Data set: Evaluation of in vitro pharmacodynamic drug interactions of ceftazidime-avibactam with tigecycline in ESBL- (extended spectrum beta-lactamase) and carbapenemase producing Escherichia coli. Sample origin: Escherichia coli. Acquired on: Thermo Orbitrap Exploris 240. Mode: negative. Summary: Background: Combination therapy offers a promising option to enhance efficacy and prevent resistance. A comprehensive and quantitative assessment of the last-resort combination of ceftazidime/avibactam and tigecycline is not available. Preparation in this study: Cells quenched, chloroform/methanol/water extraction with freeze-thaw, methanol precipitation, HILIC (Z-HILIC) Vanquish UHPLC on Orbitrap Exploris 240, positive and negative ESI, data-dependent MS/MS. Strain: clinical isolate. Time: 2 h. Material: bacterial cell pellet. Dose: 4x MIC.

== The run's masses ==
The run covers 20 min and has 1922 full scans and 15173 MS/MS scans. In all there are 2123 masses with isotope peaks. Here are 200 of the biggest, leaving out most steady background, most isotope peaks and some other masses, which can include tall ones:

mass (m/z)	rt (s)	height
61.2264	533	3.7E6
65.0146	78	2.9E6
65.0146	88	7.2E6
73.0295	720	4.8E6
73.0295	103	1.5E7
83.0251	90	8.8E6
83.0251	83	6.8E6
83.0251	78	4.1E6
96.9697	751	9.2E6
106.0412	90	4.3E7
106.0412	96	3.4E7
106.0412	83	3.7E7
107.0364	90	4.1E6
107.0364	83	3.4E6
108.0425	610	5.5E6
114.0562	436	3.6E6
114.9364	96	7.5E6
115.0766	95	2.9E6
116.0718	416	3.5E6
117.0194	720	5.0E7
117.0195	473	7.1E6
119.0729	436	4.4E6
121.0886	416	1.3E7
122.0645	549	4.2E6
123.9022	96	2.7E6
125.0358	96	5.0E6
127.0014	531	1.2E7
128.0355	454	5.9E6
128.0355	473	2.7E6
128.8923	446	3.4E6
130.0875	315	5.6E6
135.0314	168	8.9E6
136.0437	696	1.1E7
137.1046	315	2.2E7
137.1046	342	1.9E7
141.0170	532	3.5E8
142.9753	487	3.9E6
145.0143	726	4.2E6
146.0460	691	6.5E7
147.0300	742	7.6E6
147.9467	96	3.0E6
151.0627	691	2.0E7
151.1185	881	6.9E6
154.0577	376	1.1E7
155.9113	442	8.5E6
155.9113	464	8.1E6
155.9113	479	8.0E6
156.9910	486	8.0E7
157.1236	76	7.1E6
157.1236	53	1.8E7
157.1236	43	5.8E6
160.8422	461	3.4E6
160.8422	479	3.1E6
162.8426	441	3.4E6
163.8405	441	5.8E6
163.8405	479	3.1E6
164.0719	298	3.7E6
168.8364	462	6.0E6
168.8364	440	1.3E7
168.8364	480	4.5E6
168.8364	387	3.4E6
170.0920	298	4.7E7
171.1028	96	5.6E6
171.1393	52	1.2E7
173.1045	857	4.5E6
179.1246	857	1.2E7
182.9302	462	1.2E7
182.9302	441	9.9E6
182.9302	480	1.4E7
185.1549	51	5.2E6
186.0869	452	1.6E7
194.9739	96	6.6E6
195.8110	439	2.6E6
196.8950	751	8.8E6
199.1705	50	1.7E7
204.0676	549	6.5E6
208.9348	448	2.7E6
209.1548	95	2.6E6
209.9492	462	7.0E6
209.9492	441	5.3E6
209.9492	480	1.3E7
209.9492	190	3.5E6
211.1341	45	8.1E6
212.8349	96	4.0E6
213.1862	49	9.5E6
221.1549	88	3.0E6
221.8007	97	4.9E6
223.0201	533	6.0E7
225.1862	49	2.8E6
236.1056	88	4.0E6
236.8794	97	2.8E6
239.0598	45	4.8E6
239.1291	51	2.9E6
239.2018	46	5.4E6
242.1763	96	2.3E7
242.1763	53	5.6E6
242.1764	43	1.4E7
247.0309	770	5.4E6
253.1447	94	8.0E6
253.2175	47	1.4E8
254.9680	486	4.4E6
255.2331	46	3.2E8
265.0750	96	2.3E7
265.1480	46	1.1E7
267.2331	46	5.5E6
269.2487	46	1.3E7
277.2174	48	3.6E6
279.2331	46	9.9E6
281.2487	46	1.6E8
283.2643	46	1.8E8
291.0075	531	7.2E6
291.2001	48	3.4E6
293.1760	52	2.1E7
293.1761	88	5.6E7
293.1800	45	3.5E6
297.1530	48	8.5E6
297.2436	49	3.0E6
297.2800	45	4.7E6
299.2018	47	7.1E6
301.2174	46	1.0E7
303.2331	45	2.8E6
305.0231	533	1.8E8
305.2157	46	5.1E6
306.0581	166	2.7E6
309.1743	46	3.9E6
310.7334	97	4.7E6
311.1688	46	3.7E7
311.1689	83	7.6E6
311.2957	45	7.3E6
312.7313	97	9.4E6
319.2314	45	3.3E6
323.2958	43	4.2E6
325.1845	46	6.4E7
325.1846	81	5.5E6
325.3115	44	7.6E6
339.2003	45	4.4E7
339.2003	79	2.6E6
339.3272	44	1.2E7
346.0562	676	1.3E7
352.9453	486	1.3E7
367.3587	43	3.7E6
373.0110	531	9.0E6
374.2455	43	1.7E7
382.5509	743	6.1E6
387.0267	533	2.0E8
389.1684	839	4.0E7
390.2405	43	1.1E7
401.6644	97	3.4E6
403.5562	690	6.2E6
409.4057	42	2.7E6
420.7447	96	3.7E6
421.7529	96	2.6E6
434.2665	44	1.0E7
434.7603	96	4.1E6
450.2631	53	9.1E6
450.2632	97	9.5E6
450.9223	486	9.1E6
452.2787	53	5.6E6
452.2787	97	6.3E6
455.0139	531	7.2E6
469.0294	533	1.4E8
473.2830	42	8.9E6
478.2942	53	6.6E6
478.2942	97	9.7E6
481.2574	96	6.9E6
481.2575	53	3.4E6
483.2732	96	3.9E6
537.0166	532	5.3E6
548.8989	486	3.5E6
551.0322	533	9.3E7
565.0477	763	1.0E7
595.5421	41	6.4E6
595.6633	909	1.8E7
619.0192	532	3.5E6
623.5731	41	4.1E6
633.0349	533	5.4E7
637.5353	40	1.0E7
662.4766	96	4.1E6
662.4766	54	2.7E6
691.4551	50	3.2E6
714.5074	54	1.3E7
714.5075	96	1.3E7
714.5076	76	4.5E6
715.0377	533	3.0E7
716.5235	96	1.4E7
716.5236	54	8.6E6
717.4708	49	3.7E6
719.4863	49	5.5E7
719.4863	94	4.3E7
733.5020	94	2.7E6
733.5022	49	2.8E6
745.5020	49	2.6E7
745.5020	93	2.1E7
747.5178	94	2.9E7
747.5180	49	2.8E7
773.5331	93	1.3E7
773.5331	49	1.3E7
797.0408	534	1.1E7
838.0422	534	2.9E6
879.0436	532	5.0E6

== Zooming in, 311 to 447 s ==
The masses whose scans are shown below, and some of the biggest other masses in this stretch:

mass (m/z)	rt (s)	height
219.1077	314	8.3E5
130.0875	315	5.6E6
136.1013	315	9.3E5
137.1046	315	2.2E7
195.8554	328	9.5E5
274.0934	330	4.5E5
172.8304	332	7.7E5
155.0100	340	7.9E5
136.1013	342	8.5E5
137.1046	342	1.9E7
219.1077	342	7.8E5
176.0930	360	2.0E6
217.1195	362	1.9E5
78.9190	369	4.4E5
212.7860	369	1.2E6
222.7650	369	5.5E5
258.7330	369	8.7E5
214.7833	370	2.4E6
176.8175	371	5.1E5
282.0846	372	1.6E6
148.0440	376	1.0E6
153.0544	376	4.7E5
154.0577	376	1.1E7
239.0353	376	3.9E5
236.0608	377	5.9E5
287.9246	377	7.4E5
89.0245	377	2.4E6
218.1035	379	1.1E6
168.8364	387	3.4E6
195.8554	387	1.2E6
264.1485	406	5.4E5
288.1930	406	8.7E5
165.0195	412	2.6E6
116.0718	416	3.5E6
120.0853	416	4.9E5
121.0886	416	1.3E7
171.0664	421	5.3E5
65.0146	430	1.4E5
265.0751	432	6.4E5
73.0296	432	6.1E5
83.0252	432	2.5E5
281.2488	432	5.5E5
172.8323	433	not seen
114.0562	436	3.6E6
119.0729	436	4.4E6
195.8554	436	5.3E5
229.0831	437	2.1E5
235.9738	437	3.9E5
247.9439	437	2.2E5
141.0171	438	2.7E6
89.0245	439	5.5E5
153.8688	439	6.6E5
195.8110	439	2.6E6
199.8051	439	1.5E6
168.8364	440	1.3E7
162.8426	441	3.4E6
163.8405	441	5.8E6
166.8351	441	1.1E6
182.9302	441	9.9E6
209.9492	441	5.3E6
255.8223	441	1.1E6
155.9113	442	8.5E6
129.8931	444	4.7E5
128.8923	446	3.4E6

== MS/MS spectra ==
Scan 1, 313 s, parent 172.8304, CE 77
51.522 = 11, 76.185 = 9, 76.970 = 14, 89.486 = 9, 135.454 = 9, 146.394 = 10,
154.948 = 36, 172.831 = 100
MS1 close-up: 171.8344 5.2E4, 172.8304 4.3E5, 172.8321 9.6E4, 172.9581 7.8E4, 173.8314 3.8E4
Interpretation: Reads as inorganic or metal-containing ion. A better scan would help confirm this. (p = 0.78)

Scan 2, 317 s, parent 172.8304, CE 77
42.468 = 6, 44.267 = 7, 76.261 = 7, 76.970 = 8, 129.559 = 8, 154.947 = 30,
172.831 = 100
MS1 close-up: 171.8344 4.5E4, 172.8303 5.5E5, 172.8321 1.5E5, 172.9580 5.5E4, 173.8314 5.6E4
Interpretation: Reads as inorganic or metal-containing ion. A better scan would help confirm this. (p = 0.78)

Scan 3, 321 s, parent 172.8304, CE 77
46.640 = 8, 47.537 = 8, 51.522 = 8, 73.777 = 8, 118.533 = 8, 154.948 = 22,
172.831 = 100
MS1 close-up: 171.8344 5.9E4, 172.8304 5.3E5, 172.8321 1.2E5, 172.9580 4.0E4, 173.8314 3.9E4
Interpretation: Reads as inorganic or metal-containing ion. A better scan would help confirm this. (p = 0.78)

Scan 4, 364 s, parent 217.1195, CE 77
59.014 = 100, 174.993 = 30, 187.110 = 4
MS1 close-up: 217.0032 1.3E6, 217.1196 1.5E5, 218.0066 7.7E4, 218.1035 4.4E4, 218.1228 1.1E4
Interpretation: Ion formula C9H17N2O4-; adduct and structure open. (p = 0.99).
Annotated peaks:
59.014 C2H3O2-

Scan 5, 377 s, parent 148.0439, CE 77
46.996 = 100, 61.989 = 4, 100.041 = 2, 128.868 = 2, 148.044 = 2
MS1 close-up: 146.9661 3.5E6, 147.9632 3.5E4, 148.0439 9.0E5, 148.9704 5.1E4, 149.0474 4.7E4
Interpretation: C5H11NO2S, seen as [M-H]-; assigned to Methionine, CSCCC(N)C(=O)O. (p = 0.90). Class: Carboxylic acids and derivatives.
Candidates for C5H11NO2S [M-H]-, with the chance of each:
Methionine, CSCCC(N)C(=O)O (0.90)
none of these (0.10)
Annotated peaks:
46.996 CH3S-
148.044 precursor

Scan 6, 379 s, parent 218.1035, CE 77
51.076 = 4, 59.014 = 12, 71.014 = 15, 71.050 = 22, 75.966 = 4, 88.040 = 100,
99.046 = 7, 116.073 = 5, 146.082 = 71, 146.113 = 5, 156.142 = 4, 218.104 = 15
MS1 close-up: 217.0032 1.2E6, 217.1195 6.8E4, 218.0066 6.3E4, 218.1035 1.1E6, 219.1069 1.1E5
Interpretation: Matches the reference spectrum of pantothenic acid. Formula C9H17NO5, ion [M-H]-, structure OCC(C)(C)C(O)C(=O)NCCC(=O)O. Compound class: Organooxygen compounds.
Annotated peaks:
59.014 C2H3O2- acetate or sugar cross-ring ion
71.014 C3H3O2-
71.050 C4H7O- (*C(C)(C)CO)
88.040 C3H6NO2-
99.046 C5H7O2-
116.073 C5H10NO2-
146.082 C6H12NO3- (*NC(=O)C(O)C(C)(C)CO)
218.104 precursor

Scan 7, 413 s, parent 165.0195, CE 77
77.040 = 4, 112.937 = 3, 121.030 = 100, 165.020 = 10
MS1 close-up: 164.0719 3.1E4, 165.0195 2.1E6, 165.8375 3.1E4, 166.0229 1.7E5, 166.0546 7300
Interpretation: C8H5O4-; most likely C8H6O4 as [M-H]-. No structure assigned. (p = 0.96).
Annotated peaks:
77.040 C6H5-
121.030 C7H5O2-
165.020 precursor

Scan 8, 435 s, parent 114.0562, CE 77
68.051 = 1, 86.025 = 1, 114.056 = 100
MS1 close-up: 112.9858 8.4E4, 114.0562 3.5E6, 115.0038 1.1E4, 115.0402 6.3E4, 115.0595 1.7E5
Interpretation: Ion formula C5H8NO2-; adduct and structure open. (p = 1.00). Class: Carboxylic acids and derivatives.
Annotated peaks:
68.051 C4H6N-
86.025 C3H4NO2-
114.056 precursor

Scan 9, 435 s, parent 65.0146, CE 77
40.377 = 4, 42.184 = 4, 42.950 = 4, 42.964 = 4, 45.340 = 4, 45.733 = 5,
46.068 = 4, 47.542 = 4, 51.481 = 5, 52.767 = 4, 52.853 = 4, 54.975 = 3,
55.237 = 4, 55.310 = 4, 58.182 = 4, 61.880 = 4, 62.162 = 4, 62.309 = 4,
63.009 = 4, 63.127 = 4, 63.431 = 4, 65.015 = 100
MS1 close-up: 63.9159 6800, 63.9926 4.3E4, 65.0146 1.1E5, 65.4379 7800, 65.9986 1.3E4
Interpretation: Best ion formula, uncertain: C3HN2-.

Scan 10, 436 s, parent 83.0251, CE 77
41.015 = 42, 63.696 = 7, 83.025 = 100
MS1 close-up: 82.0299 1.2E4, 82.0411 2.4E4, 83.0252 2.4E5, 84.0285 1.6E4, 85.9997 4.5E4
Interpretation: Ion formula C3H3N2O-; adduct and structure open. A better scan would help confirm this. (p = 0.98)

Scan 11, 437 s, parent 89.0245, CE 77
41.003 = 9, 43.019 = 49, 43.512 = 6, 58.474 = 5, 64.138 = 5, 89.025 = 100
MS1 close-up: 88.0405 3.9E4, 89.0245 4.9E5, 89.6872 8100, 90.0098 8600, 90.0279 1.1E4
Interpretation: Ion formula C3H5O3-; adduct and structure open. (p = 1.00).
Annotated peaks:
41.003 C2HO-
43.019 C2H3O-
89.025 precursor

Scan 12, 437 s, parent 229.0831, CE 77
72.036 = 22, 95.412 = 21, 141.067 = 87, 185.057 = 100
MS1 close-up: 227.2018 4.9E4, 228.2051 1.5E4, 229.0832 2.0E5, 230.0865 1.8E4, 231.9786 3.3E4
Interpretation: C9H13N2O5-; most likely C9H14N2O5 as [M-H]-. No structure assigned. (p = 0.71).
Candidates for C9H14N2O5 [M-H]-, with the chance of each:
CC(O)C(NC(=O)C1CCC(=O)N1)C(=O)O (0.18)
CC(O)C1NC(=O)C(CCC(=O)O)NC1=O (in silico) (0.10)
CC=C(NC=O)C(=O)NC(C(=O)O)C(C)O (in silico) (0.03)
CC(O)C1NC(=O)C(C(C)C(=O)O)NC1=O (in silico) (0.03)
none of these (0.66)
Annotated peaks:
141.067 C6H9N2O2-
185.057 C7H9N2O4-

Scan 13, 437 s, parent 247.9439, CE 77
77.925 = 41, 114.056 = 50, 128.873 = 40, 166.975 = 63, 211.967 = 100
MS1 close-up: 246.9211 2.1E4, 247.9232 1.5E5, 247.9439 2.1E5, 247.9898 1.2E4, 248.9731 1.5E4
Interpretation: Reads as inorganic or metal-containing ion. (p = 0.80)

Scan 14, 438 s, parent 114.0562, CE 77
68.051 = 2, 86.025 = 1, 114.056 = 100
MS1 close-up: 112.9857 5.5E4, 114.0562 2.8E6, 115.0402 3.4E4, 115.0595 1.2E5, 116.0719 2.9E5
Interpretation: Ion formula C5H8NO2-; adduct and structure open. (p = 1.00). Class: Carboxylic acids and derivatives.
Annotated peaks:
68.051 C4H6N-
86.025 C3H4NO2-
114.056 precursor

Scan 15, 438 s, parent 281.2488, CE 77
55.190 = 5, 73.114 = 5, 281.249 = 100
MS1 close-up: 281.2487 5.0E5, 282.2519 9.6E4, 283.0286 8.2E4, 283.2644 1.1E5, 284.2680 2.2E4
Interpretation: Ion formula C18H33O2-; adduct and structure open. A better scan would help confirm this.

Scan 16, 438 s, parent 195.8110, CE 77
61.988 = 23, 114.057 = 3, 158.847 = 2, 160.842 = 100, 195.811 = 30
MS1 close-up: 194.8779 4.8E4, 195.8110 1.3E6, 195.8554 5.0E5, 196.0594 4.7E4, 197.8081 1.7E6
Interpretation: Reads as inorganic or metal-containing ion. A better scan would help confirm this. (p = 0.78)

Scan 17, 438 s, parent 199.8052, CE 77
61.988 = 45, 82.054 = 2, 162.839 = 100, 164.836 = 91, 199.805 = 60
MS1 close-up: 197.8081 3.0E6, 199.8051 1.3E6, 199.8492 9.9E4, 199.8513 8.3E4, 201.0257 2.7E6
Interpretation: Reads as inorganic or metal-containing ion. A better scan would help confirm this. (p = 0.75)

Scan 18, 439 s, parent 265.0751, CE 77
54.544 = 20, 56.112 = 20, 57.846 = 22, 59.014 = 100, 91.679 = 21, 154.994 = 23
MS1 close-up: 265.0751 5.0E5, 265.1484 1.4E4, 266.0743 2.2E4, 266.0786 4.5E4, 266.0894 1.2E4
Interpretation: Ion formula C10H17O6S-; adduct and structure open. A better scan would help confirm this. Much of the strong signal is not assigned to this ion.

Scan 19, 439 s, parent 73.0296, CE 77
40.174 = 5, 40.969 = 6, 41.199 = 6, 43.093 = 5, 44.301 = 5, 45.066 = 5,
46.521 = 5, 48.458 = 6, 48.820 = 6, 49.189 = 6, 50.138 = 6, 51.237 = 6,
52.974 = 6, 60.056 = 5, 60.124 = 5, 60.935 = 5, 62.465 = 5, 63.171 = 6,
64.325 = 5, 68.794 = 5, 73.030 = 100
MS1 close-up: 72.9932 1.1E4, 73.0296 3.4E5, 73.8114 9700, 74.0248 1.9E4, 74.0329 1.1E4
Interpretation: Ion formula C3H5O2-; adduct and structure open.

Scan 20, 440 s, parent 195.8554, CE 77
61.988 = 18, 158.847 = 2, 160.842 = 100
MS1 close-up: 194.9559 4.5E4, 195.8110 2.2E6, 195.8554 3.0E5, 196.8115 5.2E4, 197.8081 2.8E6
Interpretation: Reads as inorganic or metal-containing ion. (p = 0.80) The spectrum may be mixed.

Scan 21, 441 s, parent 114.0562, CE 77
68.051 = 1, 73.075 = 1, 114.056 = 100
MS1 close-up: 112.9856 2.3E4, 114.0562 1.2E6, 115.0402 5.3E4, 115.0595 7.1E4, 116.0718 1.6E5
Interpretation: Ion formula C5H8NO2-; adduct and structure open. A better scan would help confirm this. (p = 0.98).
Annotated peaks:
68.051 C4H6N-
114.056 precursor

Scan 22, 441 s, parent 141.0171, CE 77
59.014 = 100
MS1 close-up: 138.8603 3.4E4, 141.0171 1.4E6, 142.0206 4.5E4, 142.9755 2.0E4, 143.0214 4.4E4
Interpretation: Likely salt cluster ion: C4H6O4Na-. A better scan would help confirm this. (p = 0.95)

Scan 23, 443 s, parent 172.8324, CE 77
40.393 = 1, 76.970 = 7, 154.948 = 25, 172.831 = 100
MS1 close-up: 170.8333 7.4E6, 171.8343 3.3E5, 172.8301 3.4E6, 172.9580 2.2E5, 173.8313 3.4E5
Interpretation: Reads as inorganic or metal-containing ion. A better scan would help confirm this. (p = 0.78)

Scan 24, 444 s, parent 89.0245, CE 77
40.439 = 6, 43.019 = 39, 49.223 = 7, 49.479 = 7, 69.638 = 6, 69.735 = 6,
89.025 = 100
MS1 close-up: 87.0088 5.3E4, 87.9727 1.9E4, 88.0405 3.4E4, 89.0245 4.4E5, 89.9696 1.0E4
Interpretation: Ion formula C3H5O3-; adduct and structure open. A better scan would help confirm this. (p = 0.98).
Annotated peaks:
43.019 C2H3O-
89.025 precursor

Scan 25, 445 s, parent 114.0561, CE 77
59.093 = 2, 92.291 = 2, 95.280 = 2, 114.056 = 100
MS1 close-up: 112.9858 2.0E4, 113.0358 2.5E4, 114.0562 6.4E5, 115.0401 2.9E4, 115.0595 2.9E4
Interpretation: Ion formula C5H8NO2-; adduct and structure open. A better scan would help confirm this.

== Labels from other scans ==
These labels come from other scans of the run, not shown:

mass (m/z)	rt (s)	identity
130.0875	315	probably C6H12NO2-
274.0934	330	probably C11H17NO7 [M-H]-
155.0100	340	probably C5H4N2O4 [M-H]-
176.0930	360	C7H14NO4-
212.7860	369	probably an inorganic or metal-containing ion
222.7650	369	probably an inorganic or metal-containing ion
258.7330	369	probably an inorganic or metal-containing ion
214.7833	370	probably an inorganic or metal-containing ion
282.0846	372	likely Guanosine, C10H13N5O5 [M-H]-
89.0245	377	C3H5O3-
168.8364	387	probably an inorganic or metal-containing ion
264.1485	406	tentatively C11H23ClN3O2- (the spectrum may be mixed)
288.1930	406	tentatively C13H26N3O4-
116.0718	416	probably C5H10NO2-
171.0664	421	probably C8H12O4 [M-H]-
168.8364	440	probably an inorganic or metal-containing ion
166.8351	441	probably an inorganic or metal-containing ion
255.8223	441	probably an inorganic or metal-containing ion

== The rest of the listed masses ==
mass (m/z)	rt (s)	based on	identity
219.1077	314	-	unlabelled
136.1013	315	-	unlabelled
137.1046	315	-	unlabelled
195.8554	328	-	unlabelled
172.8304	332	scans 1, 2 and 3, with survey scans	probably an isotope peak of 170.8334
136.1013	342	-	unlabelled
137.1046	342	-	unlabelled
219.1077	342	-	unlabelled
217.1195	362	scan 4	C9H17N2O4-
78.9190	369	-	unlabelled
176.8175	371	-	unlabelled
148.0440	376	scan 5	Methionine, C5H11NO2S [M-H]-
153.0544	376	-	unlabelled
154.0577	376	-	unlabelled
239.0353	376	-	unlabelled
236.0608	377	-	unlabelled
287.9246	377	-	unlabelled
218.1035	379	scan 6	putatively pantothenic acid, C9H17NO5 [M-H]-
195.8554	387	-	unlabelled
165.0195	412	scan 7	probably C8H6O4 [M-H]-
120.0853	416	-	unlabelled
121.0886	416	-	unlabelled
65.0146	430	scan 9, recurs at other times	tentatively C3HN2- (perhaps background, or a peak's tail)
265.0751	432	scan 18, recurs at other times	probably C10H17O6S- (the spectrum may be mixed) (perhaps background, or a peak's tail)
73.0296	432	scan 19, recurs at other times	probably C3H5O2- (perhaps background, or a peak's tail)
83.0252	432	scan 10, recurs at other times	probably C3H3N2O- (perhaps background, or a peak's tail)
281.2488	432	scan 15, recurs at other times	probably C18H33O2- (perhaps background, or a peak's tail)
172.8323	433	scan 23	probably an inorganic or metal-containing ion (not in the survey scan, so doubtful)
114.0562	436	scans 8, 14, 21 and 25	C5H8NO2-
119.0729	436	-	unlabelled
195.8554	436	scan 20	probably an inorganic or metal-containing ion
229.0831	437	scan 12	probably C9H14N2O5 [M-H]-
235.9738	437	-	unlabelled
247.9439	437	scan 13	probably an inorganic or metal-containing ion
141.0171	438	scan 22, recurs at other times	probably a salt cluster ion (perhaps background, or a peak's tail)
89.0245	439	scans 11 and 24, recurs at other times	C3H5O3- (perhaps background, or a peak's tail)
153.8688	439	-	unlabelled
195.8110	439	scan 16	probably an inorganic or metal-containing ion
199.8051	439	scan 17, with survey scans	probably an isotope peak of 197.8081
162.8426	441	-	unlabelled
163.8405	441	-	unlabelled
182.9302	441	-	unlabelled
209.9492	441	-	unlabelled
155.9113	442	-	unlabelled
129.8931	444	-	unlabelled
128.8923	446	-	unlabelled